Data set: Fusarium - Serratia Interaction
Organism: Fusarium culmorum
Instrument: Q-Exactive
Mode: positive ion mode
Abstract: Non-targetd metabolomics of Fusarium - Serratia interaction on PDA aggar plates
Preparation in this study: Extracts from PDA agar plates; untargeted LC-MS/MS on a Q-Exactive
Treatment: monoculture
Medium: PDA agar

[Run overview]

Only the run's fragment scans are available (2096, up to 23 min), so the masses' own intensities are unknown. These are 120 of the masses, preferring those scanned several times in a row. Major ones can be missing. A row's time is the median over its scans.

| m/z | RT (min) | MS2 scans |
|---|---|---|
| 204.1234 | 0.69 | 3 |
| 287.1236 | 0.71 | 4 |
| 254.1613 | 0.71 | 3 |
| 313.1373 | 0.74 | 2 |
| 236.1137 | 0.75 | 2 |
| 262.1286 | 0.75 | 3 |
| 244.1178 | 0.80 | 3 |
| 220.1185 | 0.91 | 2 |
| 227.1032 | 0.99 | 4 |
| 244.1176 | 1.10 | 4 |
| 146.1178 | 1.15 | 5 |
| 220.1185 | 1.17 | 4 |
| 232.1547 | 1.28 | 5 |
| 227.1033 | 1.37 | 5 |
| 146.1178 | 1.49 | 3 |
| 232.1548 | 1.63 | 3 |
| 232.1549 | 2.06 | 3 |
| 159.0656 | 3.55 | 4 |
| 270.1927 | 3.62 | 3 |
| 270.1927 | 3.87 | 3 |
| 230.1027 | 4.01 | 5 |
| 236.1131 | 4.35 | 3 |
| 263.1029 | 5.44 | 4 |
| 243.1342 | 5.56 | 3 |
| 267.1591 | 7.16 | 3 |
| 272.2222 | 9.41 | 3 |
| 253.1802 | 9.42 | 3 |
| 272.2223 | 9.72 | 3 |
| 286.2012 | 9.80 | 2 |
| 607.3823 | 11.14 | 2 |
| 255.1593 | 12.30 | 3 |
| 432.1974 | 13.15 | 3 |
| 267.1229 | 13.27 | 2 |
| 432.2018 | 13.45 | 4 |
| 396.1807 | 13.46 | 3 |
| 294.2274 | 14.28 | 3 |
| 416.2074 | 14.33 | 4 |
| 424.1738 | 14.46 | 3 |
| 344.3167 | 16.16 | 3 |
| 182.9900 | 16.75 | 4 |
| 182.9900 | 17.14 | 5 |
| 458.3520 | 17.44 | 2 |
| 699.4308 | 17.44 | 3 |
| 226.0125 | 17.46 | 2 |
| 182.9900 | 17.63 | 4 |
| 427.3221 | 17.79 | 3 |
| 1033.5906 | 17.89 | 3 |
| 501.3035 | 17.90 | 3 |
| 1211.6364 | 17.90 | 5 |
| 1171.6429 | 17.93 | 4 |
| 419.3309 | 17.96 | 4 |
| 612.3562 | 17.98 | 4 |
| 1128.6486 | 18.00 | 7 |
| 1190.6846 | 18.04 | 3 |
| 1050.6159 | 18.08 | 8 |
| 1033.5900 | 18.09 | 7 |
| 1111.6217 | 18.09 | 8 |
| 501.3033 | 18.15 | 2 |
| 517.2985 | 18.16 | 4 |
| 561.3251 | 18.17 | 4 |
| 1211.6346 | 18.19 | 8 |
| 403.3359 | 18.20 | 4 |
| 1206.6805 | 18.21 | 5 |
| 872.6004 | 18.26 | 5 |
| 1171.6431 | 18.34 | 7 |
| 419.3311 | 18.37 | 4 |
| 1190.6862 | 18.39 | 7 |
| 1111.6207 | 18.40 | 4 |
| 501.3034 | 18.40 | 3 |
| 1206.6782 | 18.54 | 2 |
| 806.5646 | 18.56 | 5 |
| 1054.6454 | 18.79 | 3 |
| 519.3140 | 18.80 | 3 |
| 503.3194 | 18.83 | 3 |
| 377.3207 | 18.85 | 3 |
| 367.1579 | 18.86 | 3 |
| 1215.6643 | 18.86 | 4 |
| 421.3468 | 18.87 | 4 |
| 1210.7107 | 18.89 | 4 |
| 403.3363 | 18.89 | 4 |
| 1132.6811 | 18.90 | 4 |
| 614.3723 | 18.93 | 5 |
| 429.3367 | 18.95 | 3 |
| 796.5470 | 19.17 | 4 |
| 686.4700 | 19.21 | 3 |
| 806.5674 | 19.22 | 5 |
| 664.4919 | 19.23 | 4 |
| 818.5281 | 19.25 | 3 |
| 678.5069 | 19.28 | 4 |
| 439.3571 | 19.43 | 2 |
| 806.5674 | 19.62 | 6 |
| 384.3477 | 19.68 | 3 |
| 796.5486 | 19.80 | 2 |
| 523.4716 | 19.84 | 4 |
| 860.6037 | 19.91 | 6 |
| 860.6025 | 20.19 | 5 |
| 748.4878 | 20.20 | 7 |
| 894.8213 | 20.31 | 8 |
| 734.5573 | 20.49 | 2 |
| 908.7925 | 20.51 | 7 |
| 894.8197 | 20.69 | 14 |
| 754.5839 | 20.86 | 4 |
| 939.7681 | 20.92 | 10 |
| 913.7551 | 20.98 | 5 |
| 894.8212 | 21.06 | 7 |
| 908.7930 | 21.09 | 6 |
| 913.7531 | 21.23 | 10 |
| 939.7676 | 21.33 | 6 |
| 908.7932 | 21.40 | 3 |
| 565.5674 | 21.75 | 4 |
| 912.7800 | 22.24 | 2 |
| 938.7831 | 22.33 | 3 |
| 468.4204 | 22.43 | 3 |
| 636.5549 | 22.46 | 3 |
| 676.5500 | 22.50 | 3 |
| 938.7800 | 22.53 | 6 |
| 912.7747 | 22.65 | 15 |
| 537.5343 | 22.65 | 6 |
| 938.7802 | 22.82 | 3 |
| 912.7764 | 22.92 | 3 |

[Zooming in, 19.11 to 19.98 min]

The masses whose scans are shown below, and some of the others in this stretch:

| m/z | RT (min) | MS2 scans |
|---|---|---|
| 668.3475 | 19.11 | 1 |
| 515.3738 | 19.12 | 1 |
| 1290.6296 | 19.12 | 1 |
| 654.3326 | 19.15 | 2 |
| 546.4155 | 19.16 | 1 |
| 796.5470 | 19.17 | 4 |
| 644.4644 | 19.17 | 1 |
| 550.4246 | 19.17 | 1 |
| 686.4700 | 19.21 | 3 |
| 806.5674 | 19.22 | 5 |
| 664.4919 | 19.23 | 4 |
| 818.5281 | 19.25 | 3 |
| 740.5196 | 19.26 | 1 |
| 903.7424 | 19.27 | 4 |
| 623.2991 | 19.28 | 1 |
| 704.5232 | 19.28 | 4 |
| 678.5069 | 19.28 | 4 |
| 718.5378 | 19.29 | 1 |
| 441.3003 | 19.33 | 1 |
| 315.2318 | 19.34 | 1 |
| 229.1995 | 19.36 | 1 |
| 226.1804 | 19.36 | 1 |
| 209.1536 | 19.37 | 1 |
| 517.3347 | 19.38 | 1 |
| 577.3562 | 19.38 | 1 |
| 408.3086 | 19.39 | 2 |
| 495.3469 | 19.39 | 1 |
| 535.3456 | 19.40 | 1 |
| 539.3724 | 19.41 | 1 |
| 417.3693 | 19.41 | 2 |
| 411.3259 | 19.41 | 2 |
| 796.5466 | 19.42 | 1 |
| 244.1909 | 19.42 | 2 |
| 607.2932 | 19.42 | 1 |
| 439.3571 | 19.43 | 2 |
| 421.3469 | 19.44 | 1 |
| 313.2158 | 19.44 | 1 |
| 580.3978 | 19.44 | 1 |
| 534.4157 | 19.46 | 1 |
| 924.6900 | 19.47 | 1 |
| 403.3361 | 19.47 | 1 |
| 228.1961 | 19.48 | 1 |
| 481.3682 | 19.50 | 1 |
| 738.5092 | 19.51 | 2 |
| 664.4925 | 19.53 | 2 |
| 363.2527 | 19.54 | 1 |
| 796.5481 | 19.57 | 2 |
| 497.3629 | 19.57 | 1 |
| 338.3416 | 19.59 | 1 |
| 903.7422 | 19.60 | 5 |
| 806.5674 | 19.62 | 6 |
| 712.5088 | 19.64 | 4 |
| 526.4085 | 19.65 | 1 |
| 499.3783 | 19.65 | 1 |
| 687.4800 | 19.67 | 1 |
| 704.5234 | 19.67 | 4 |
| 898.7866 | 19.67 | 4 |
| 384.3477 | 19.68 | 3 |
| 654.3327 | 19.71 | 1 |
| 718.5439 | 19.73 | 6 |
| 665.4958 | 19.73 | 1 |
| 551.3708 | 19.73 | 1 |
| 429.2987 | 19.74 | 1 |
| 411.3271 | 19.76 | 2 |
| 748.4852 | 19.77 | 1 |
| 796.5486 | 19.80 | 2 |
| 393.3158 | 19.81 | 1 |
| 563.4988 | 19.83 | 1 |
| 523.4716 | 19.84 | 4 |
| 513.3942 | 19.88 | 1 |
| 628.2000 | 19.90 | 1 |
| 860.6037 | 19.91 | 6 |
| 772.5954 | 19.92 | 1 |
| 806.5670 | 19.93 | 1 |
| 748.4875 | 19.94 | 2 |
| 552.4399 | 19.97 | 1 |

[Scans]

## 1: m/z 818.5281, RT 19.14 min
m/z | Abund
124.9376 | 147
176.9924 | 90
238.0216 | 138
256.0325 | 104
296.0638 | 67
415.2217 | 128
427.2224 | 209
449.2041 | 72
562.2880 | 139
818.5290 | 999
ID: Tentatively the lipid PC 36:5;O (C44H78NO9P, [M+Na]+). This ion alone may not settle the call. Confidence 0.58.
Peak formulas, by exact mass: 818.5290 C44H78NNaO9P+ precursor; 427.2224 C20H37NaO6P+; 415.2217 C19H37NaO6P+; 176.9924 C3H7NaO5P+

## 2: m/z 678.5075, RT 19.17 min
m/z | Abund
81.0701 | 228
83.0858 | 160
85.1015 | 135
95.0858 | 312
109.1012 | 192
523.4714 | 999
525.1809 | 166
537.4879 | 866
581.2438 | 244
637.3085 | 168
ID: PE 31:0, C36H72NO8P, [M+H]+; phosphatidylethanolamine by its class-specific fragments. Sum composition; the individual chains are not resolved.
Peak formulas, by exact mass: 537.4879 C34H65O4+; 523.4714 C33H63O4+; 109.1012 C8H13+; 95.0858 C7H11+; 85.1015 C6H13+; 83.0858 C6H11+; 81.0701 C6H9+

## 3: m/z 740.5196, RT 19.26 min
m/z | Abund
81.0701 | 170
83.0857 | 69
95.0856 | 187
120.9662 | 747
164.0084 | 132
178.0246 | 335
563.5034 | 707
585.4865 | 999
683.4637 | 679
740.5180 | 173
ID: Ion C39H76NNaO8P+, likely [M+Na]+ of C39H76NO8P; structure open. Confidence 0.94.
Peak formulas, by exact mass: 740.5180 C39H76NNaO8P+ precursor; 683.4637 C36H69NaO8P+; 178.0246 C3H10NNaO4P+; 164.0084 C2H8NNaO4P+; 95.0856 C7H11+; 83.0857 C6H11+; 81.0701 C6H9+
Structure candidates for C39H76NO8P [M+Na]+, most likely first: CCCCCCCC=CCCCCCCCC(=O)OC(COC(=O)CCCCCCCCCCCCCCC)COP(=O)(O)OCCNC (in silico) (0.08); CCCCCCC=CCCCCCCCCCC(=O)OCC(COP(=O)(O)OCCNC)OC(=O)CCCCCCCCCCCCCC (0.04); CCCCCCCC=CCCCCCCCC(=O)OCC(COP(=O)(O)OCCNC)OC(=O)CCCCCCCCCCCCCCC (in silico) (0.03); other (0.85)

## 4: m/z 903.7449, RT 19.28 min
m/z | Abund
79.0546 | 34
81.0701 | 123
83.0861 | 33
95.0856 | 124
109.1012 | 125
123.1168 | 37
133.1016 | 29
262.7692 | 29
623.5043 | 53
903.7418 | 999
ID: Ion C57H100NaO6+, likely [M+Na]+ of C57H100O6; structure open. Confidence 0.91. Likely class: Glycerolipids. This scan alone may not settle the call.
Peak formulas, by exact mass: 903.7418 C57H100NaO6+ precursor; 133.1016 C10H13+; 123.1168 C9H15+; 109.1012 C8H13+; 95.0856 C7H11+; 83.0861 C6H11+; 81.0701 C6H9+; 79.0546 C6H7+

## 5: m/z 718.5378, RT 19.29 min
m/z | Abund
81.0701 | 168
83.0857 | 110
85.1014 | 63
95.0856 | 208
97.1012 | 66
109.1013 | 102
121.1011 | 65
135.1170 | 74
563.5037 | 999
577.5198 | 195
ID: The ion is C39H77NO8P+. Confidence 0.95.
Peak formulas, by exact mass: 577.5198 C37H69O4+; 563.5037 C36H67O4+; 135.1170 C10H15+; 121.1011 C9H13+; 109.1013 C8H13+; 97.1012 C7H13+; 95.0856 C7H11+; 85.1014 C6H13+; 83.0857 C6H11+; 81.0701 C6H9+

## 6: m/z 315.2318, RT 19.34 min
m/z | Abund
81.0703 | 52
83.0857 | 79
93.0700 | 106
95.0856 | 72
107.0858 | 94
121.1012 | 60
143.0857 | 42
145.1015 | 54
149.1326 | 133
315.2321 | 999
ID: The ion is C21H31O2+. Confidence 0.99.
Peak formulas, by exact mass: 315.2321 C21H31O2+ precursor; 149.1326 C11H17+; 145.1015 C11H13+; 143.0857 C11H11+; 121.1012 C9H13+; 107.0858 C8H11+; 95.0856 C7H11+; 93.0700 C7H9+; 83.0857 C6H11+; 81.0703 C6H9+

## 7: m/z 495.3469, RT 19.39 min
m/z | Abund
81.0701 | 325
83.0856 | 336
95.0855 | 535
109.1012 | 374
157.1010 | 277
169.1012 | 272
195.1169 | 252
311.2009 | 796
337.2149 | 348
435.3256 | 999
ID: The ion is C32H47O4+. Confidence 0.98.
Peak formulas, by exact mass: 435.3256 C30H43O2+; 311.2009 C21H27O2+; 195.1169 C15H15+; 169.1012 C13H13+; 157.1010 C12H13+; 109.1012 C8H13+; 95.0855 C7H11+; 83.0856 C6H11+; 81.0701 C6H9+
Structure candidates for C32H48O5 [M+H-H2O]+, most likely first: Ganoderic Acid X, CC(=O)OC1CC(C(C)CCC=C(C)C(=O)O)C2(C)CC=C3C(=CCC4C3(C)CCC(O)C4(C)C)C12C (0.09); Ganoderic acid Mf, CC(=O)OC1CCC2(C)C3=CCC4(C)C(C(C)CCC=C(C)C(=O)O)CC(O)C4(C)C3=CCC2C1(C)C (0.05); other (0.86)

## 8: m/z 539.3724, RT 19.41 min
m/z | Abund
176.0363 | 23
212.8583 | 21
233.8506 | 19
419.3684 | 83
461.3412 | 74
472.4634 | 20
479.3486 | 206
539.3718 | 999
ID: The ion is C32H52NaO5+. Confidence 0.95.
Peak formulas, by exact mass: 539.3718 C32H52NaO5+ precursor; 479.3486 C30H48NaO3+; 419.3684 C31H47+

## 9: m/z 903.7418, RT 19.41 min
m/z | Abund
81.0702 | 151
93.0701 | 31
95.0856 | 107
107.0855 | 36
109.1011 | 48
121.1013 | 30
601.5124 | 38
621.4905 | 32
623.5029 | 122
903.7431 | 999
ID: Ion C57H100NaO6+, likely [M+Na]+ of C57H100O6; structure open. Confidence 0.94.
Peak formulas, by exact mass: 903.7431 C57H100NaO6+ precursor; 621.4905 C41H65O4+; 121.1013 C9H13+; 109.1011 C8H13+; 107.0855 C8H11+; 95.0856 C7H11+; 93.0701 C7H9+; 81.0702 C6H9+

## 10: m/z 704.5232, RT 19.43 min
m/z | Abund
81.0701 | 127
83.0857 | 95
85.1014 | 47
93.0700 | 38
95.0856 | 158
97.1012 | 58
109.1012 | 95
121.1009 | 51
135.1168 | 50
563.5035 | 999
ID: phosphatidylethanolamine; PE 33:1; C38H74NO8P; [M+H]+. Only the total of carbons and double bonds is known.
Peak formulas, by exact mass: 563.5035 C36H67O4+; 135.1168 C10H15+; 121.1009 C9H13+; 109.1012 C8H13+; 97.1012 C7H13+; 95.0856 C7H11+; 85.1014 C6H13+; 83.0857 C6H11+; 81.0701 C6H9+

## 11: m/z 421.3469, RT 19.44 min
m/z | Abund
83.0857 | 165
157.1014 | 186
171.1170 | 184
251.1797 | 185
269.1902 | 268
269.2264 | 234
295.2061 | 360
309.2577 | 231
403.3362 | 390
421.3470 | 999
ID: The ion is C30H45O+. Confidence 0.99.
Peak formulas, by exact mass: 421.3470 C30H45O+ precursor; 403.3362 C30H43+; 309.2577 C23H33+; 295.2061 C21H27O+; 269.2264 C20H29+; 269.1902 C19H25O+; 251.1797 C19H23+; 171.1170 C13H15+; 157.1014 C12H13+; 83.0857 C6H11+

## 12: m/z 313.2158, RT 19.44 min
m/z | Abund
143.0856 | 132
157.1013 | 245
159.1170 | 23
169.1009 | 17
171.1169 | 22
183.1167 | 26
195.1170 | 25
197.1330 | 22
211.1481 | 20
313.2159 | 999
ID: The ion is C21H29O2+. Confidence 0.95.
Peak formulas, by exact mass: 313.2159 C21H29O2+ precursor; 211.1481 C16H19+; 197.1330 C15H17+; 195.1170 C15H15+; 183.1167 C14H15+; 171.1169 C13H15+; 169.1009 C13H13+; 159.1170 C12H15+; 157.1013 C12H13+; 143.0856 C11H11+
Structure candidates for C21H28O2 [M+H]+, most likely first: Tibolone, C#CC1(O)CCC2C3C(C)CC4=C(CCC(=O)C4)C3CCC21C (0.24); C#CC1(O)CCC2C3CC=C4CC(O)C=CC4(C)C3CCC21C (0.18); CC(=O)C1CCC2c3cc4c(c(C)c3CCC12C)CC(O)CC4 (0.04); other (0.54)

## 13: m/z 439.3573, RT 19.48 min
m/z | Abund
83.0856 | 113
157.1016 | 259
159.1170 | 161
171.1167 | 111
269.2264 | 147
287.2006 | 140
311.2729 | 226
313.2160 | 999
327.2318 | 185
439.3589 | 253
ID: The ion is C30H47O2+. Confidence 0.97.
Peak formulas, by exact mass: 439.3589 C30H47O2+ precursor; 327.2318 C22H31O2+; 313.2160 C21H29O2+; 311.2729 C23H35+; 287.2006 C19H27O2+; 269.2264 C20H29+; 171.1167 C13H15+; 159.1170 C12H15+; 157.1016 C12H13+; 83.0856 C6H11+

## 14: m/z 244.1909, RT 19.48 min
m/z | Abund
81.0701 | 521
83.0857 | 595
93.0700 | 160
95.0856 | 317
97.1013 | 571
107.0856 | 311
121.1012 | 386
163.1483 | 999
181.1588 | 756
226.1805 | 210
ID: The ion is C13H26NO3+. Confidence 1.00.
Peak formulas, by exact mass: 226.1805 C13H24NO2+; 181.1588 C12H21O+; 163.1483 C12H19+; 121.1012 C9H13+; 107.0856 C8H11+; 97.1013 C7H13+; 95.0856 C7H11+; 93.0700 C7H9+; 83.0857 C6H11+; 81.0701 C6H9+

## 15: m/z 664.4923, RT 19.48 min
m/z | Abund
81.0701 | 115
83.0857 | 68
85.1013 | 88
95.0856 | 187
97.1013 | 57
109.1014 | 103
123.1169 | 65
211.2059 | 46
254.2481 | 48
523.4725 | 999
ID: Level 3: PE 30:0 | C35H70NO8P | [M+H]+.
Peak formulas, by exact mass: 523.4725 C33H63O4+; 254.2481 C16H32NO+; 211.2059 C14H27O+; 123.1169 C9H15+; 109.1014 C8H13+; 97.1013 C7H13+; 95.0856 C7H11+; 85.1013 C6H13+; 83.0857 C6H11+; 81.0701 C6H9+

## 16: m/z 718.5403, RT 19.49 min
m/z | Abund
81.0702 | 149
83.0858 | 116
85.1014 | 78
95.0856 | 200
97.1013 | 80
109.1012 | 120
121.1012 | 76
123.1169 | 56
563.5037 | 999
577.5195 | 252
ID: The ion is C39H77NO8P+. Confidence 0.95.
Peak formulas, by exact mass: 577.5195 C37H69O4+; 563.5037 C36H67O4+; 123.1169 C9H15+; 121.1012 C9H13+; 109.1012 C8H13+; 97.1013 C7H13+; 95.0856 C7H11+; 85.1014 C6H13+; 83.0858 C6H11+; 81.0702 C6H9+

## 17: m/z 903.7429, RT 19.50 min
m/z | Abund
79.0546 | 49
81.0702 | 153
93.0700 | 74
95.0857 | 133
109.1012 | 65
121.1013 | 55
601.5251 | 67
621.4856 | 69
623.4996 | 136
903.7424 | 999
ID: Ion C57H100NaO6+, likely [M+Na]+ of C57H100O6; structure open. Confidence 0.97.
Peak formulas, by exact mass: 903.7424 C57H100NaO6+ precursor; 623.4996 C39H68NaO4+; 121.1013 C9H13+; 109.1012 C8H13+; 95.0857 C7H11+; 93.0700 C7H9+; 81.0702 C6H9+; 79.0546 C6H7+

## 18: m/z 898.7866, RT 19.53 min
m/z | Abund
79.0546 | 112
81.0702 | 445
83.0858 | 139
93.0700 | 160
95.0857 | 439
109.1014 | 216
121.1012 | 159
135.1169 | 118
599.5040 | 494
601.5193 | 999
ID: [M+NH4]+ of TG 54:5, C57H100O6 (rule-based lipid annotation).
Peak formulas, by exact mass: 601.5193 C39H69O4+; 599.5040 C39H67O4+; 135.1169 C10H15+; 121.1012 C9H13+; 109.1014 C8H13+; 95.0857 C7H11+; 93.0700 C7H9+; 83.0858 C6H11+; 81.0702 C6H9+; 79.0546 C6H7+

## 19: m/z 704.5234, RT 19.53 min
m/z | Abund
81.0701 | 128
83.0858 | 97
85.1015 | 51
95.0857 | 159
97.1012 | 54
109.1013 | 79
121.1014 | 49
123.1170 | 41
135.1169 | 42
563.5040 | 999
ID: Lipid: PE 33:1 (C38H74NO8P, [M+H]+). Sum composition; the individual chains are not resolved.
Peak formulas, by exact mass: 563.5040 C36H67O4+; 135.1169 C10H15+; 123.1170 C9H15+; 121.1014 C9H13+; 109.1013 C8H13+; 97.1012 C7H13+; 95.0857 C7H11+; 85.1015 C6H13+; 83.0858 C6H11+; 81.0701 C6H9+

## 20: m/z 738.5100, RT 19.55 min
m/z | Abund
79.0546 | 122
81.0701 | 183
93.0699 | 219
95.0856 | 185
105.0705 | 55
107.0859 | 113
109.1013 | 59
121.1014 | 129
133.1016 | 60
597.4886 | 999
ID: [M+H]+ of PE 36:5, C41H72NO8P (rule-based lipid annotation). Only the total of carbons and double bonds is known.
Peak formulas, by exact mass: 597.4886 C39H65O4+; 133.1016 C10H13+; 121.1014 C9H13+; 109.1013 C8H13+; 107.0859 C8H11+; 105.0705 C8H9+; 95.0856 C7H11+; 93.0699 C7H9+; 81.0701 C6H9+; 79.0546 C6H7+

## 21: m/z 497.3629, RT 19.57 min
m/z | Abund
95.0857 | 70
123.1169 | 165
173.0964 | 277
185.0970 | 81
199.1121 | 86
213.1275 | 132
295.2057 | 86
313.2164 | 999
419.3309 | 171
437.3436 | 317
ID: The ion is C32H49O4+. Confidence 0.96.
Peak formulas, by exact mass: 437.3436 C30H45O2+; 419.3309 C30H43O+; 313.2164 C21H29O2+; 295.2057 C21H27O+; 213.1275 C15H17O+; 199.1121 C14H15O+; 185.0970 C13H13O+; 173.0964 C12H13O+; 123.1169 C9H15+; 95.0857 C7H11+

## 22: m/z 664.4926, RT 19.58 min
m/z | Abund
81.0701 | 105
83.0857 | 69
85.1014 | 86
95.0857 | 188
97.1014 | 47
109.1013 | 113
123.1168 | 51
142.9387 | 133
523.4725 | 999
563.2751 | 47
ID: PE 30:0, C35H70NO8P, [M+H]+; phosphatidylethanolamine by its class-specific fragments. Sum composition; the individual chains are not resolved.
Peak formulas, by exact mass: 523.4725 C33H63O4+; 123.1168 C9H15+; 109.1013 C8H13+; 97.1014 C7H13+; 95.0857 C7H11+; 85.1014 C6H13+; 83.0857 C6H11+; 81.0701 C6H9+

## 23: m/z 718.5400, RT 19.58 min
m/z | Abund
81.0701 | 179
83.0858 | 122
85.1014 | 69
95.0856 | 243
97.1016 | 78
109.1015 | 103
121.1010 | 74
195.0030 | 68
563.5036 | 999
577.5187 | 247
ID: The ion is C39H77NO8P+. Confidence 0.95.
Peak formulas, by exact mass: 577.5187 C37H69O4+; 563.5036 C36H67O4+; 121.1010 C9H13+; 109.1015 C8H13+; 97.1016 C7H13+; 95.0856 C7H11+; 85.1014 C6H13+; 83.0858 C6H11+; 81.0701 C6H9+

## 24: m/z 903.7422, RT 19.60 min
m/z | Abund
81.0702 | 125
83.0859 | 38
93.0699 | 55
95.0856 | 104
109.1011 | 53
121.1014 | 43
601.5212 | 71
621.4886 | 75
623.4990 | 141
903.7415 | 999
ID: Ion C57H100NaO6+, likely [M+Na]+ of C57H100O6; structure open. Confidence 0.98. Likely class: Glycerolipids.
Peak formulas, by exact mass: 903.7415 C57H100NaO6+ precursor; 623.4990 C39H68NaO4+; 601.5212 C39H69O4+; 121.1014 C9H13+; 109.1011 C8H13+; 95.0856 C7H11+; 93.0699 C7H9+; 83.0859 C6H11+; 81.0702 C6H9+

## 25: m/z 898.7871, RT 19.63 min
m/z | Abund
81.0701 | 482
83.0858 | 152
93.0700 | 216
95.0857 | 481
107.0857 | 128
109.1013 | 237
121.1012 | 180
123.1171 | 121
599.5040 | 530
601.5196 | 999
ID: Lipid: TG 54:5 (C57H100O6, [M+NH4]+).
Peak formulas, by exact mass: 601.5196 C39H69O4+; 599.5040 C39H67O4+; 123.1171 C9H15+; 121.1012 C9H13+; 109.1013 C8H13+; 107.0857 C8H11+; 95.0857 C7H11+; 93.0700 C7H9+; 83.0858 C6H11+; 81.0701 C6H9+

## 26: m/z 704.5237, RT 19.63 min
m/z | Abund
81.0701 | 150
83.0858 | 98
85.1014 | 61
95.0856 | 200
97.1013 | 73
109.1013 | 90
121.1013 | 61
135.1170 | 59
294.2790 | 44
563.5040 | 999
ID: phosphatidylethanolamine; PE 33:1; C38H74NO8P; [M+H]+. Sum composition; the individual chains are not resolved.
Peak formulas, by exact mass: 563.5040 C36H67O4+; 294.2790 C19H36NO+; 135.1170 C10H15+; 121.1013 C9H13+; 109.1013 C8H13+; 97.1013 C7H13+; 95.0856 C7H11+; 85.1014 C6H13+; 83.0858 C6H11+; 81.0701 C6H9+

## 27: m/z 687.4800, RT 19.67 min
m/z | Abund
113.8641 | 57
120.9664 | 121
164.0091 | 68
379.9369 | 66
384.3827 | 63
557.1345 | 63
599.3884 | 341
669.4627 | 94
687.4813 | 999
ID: Ion formula probably C35H70NNaO8P+. What was isolated is the M+1 isotope of that ion.

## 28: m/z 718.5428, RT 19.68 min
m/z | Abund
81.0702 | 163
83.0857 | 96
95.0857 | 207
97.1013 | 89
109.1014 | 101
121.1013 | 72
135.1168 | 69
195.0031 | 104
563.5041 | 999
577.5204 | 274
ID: The ion is C39H77NO8P+. Confidence 0.95.
Peak formulas, by exact mass: 577.5204 C37H69O4+; 563.5041 C36H67O4+; 135.1168 C10H15+; 121.1013 C9H13+; 109.1014 C8H13+; 97.1013 C7H13+; 95.0857 C7H11+; 83.0857 C6H11+; 81.0702 C6H9+

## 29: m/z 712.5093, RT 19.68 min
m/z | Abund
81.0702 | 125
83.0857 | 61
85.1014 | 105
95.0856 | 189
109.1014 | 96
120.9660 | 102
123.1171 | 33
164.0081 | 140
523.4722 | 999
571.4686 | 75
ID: Lipid: PG 30:0 (C36H71O10P, [M+NH4]+). Only the total of carbons and double bonds is known.
Peak formulas, by exact mass: 523.4722 C33H63O4+; 109.1014 C8H13+; 95.0856 C7H11+; 85.1014 C6H13+; 83.0857 C6H11+; 81.0702 C6H9+

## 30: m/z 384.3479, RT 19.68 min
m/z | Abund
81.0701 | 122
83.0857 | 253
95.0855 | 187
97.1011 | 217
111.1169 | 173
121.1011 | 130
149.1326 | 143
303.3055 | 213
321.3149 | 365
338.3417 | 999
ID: Ion C23H46NO3+, likely [M+H]+ of C23H45NO3; structure open. Confidence 0.97.
Peak formulas, by exact mass: 338.3417 C22H44NO+; 321.3149 C22H41O+; 303.3055 C22H39+; 149.1326 C11H17+; 121.1011 C9H13+; 111.1169 C8H15+; 97.1011 C7H13+; 95.0855 C7H11+; 83.0857 C6H11+; 81.0701 C6H9+
Structure candidates for C23H45NO3 [M+H]+, most likely first: 23-amino-23-oxotricosanoic acid, NC(=O)CCCCCCCCCCCCCCCCCCCCCC(=O)O (0.14); other (0.86)

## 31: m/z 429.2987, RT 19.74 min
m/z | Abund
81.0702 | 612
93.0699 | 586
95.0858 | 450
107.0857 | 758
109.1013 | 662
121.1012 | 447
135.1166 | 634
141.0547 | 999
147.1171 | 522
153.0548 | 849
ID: Fragments with one fitting formula: 153.0548 C8H9O3+, 147.1171 C11H15+, 141.0547 C7H9O3+, 135.1166 C10H15+, 121.1012 C9H13+, 109.1013 C8H13+, 107.0857 C8H11+, 95.0858 C7H11+, 93.0699 C7H9+, 81.0702 C6H9+. Candidate ion formulas, none certain: C27H41O4+ 0.44. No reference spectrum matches.

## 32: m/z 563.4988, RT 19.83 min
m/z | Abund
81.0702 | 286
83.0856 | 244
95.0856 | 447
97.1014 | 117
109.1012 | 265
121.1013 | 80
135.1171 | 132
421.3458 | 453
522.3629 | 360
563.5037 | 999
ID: Fragments with one fitting formula: 135.1171 C10H15+, 121.1013 C9H13+, 109.1012 C8H13+, 97.1014 C7H13+, 95.0856 C7H11+, 83.0856 C6H11+, 81.0702 C6H9+. No confident formula. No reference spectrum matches.

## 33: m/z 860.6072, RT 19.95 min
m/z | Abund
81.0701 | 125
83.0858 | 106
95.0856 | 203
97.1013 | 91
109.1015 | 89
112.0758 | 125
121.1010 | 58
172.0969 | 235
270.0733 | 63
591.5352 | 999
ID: Fragments with one fitting formula: 172.0969 C8H14NO3+, 121.1010 C9H13+, 112.0758 C6H10NO+, 109.1015 C8H13+, 97.1013 C7H13+, 95.0856 C7H11+, 83.0858 C6H11+, 81.0701 C6H9+. No confident formula. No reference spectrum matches.

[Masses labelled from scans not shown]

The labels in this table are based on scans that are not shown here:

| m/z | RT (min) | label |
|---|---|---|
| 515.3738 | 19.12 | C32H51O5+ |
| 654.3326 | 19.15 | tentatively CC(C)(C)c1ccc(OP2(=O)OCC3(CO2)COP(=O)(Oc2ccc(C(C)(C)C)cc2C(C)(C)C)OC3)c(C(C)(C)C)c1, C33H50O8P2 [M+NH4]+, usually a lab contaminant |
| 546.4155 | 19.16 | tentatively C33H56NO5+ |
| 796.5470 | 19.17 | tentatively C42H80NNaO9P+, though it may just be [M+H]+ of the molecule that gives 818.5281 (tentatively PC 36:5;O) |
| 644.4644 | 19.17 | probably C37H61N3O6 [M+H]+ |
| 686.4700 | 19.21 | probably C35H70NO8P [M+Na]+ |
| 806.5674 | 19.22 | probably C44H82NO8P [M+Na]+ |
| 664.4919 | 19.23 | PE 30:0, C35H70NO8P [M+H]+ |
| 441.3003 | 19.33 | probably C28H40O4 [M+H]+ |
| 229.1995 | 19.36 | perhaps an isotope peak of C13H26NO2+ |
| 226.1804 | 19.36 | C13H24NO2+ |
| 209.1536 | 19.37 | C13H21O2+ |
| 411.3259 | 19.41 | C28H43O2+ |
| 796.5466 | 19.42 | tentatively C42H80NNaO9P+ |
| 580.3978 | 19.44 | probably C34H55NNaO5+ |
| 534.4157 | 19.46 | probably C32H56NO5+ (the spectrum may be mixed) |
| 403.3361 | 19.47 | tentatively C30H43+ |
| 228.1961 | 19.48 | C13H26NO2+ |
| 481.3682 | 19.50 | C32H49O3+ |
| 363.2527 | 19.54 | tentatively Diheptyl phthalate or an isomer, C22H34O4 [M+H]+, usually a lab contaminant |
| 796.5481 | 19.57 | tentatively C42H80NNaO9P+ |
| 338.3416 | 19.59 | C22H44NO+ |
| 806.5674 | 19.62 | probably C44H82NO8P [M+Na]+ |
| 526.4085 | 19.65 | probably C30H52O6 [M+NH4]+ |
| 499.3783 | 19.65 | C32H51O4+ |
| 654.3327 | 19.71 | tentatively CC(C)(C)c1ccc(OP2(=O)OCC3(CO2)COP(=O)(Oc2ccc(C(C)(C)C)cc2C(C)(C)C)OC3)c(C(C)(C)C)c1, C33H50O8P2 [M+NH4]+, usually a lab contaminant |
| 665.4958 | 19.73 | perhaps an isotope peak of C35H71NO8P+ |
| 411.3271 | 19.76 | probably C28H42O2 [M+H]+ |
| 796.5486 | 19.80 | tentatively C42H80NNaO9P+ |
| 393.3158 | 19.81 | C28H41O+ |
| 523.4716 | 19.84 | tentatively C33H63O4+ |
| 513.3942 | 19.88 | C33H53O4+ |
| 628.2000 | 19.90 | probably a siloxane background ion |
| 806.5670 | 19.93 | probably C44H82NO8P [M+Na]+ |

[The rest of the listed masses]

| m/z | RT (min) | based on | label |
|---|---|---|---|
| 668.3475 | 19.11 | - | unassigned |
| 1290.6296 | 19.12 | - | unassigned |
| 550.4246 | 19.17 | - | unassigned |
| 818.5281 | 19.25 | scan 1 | tentatively PC 36:5;O, C44H78NO9P [M+Na]+ |
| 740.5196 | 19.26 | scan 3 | probably C39H76NO8P [M+Na]+ |
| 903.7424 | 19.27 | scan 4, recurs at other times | probably C57H100O6 [M+Na]+ (perhaps background, or a peak's tail) |
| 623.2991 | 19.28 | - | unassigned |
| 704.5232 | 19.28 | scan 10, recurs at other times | PE 33:1, C38H74NO8P [M+H]+ (perhaps background, or a peak's tail) |
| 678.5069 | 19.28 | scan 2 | PE 31:0, C36H72NO8P [M+H]+ |
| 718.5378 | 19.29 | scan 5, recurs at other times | C39H77NO8P+ (perhaps background, or a peak's tail) |
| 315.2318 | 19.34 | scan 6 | C21H31O2+ |
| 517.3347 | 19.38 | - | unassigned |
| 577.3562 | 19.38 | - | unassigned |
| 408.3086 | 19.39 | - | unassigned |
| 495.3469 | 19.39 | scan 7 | C32H47O4+ |
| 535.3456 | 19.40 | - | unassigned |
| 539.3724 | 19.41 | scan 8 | C32H52NaO5+ |
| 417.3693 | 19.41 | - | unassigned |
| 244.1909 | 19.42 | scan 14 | C13H26NO3+ |
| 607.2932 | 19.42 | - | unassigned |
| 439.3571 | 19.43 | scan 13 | C30H47O2+ |
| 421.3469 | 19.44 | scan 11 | C30H45O+ |
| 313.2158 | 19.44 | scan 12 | C21H29O2+ |
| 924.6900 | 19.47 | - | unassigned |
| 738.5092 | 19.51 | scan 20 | PE 36:5, C41H72NO8P [M+H]+ |
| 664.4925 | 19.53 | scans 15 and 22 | PE 30:0, C35H70NO8P [M+H]+ |
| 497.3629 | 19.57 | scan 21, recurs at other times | C32H49O4+ (perhaps background, or a peak's tail) |
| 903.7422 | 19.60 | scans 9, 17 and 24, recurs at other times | probably C57H100O6 [M+Na]+ (perhaps background, or a peak's tail) |
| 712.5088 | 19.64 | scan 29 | PG 30:0 or its isomer BMP, C36H71O10P [M+NH4]+ |
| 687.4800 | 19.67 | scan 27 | perhaps an isotope peak of C35H70NNaO8P+ |
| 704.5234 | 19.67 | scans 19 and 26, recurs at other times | PE 33:1, C38H74NO8P [M+H]+ (perhaps background, or a peak's tail) |
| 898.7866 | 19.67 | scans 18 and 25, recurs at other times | TG 54:5, C57H100O6 [M+NH4]+ (perhaps background, or a peak's tail) |
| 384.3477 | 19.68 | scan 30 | probably C23H45NO3 [M+H]+ |
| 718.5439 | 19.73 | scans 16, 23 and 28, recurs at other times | C39H77NO8P+ (perhaps background, or a peak's tail) |
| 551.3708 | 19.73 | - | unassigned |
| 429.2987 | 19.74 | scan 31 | unassigned |
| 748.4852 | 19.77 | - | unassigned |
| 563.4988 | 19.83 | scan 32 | unassigned |
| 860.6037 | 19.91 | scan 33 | unassigned |
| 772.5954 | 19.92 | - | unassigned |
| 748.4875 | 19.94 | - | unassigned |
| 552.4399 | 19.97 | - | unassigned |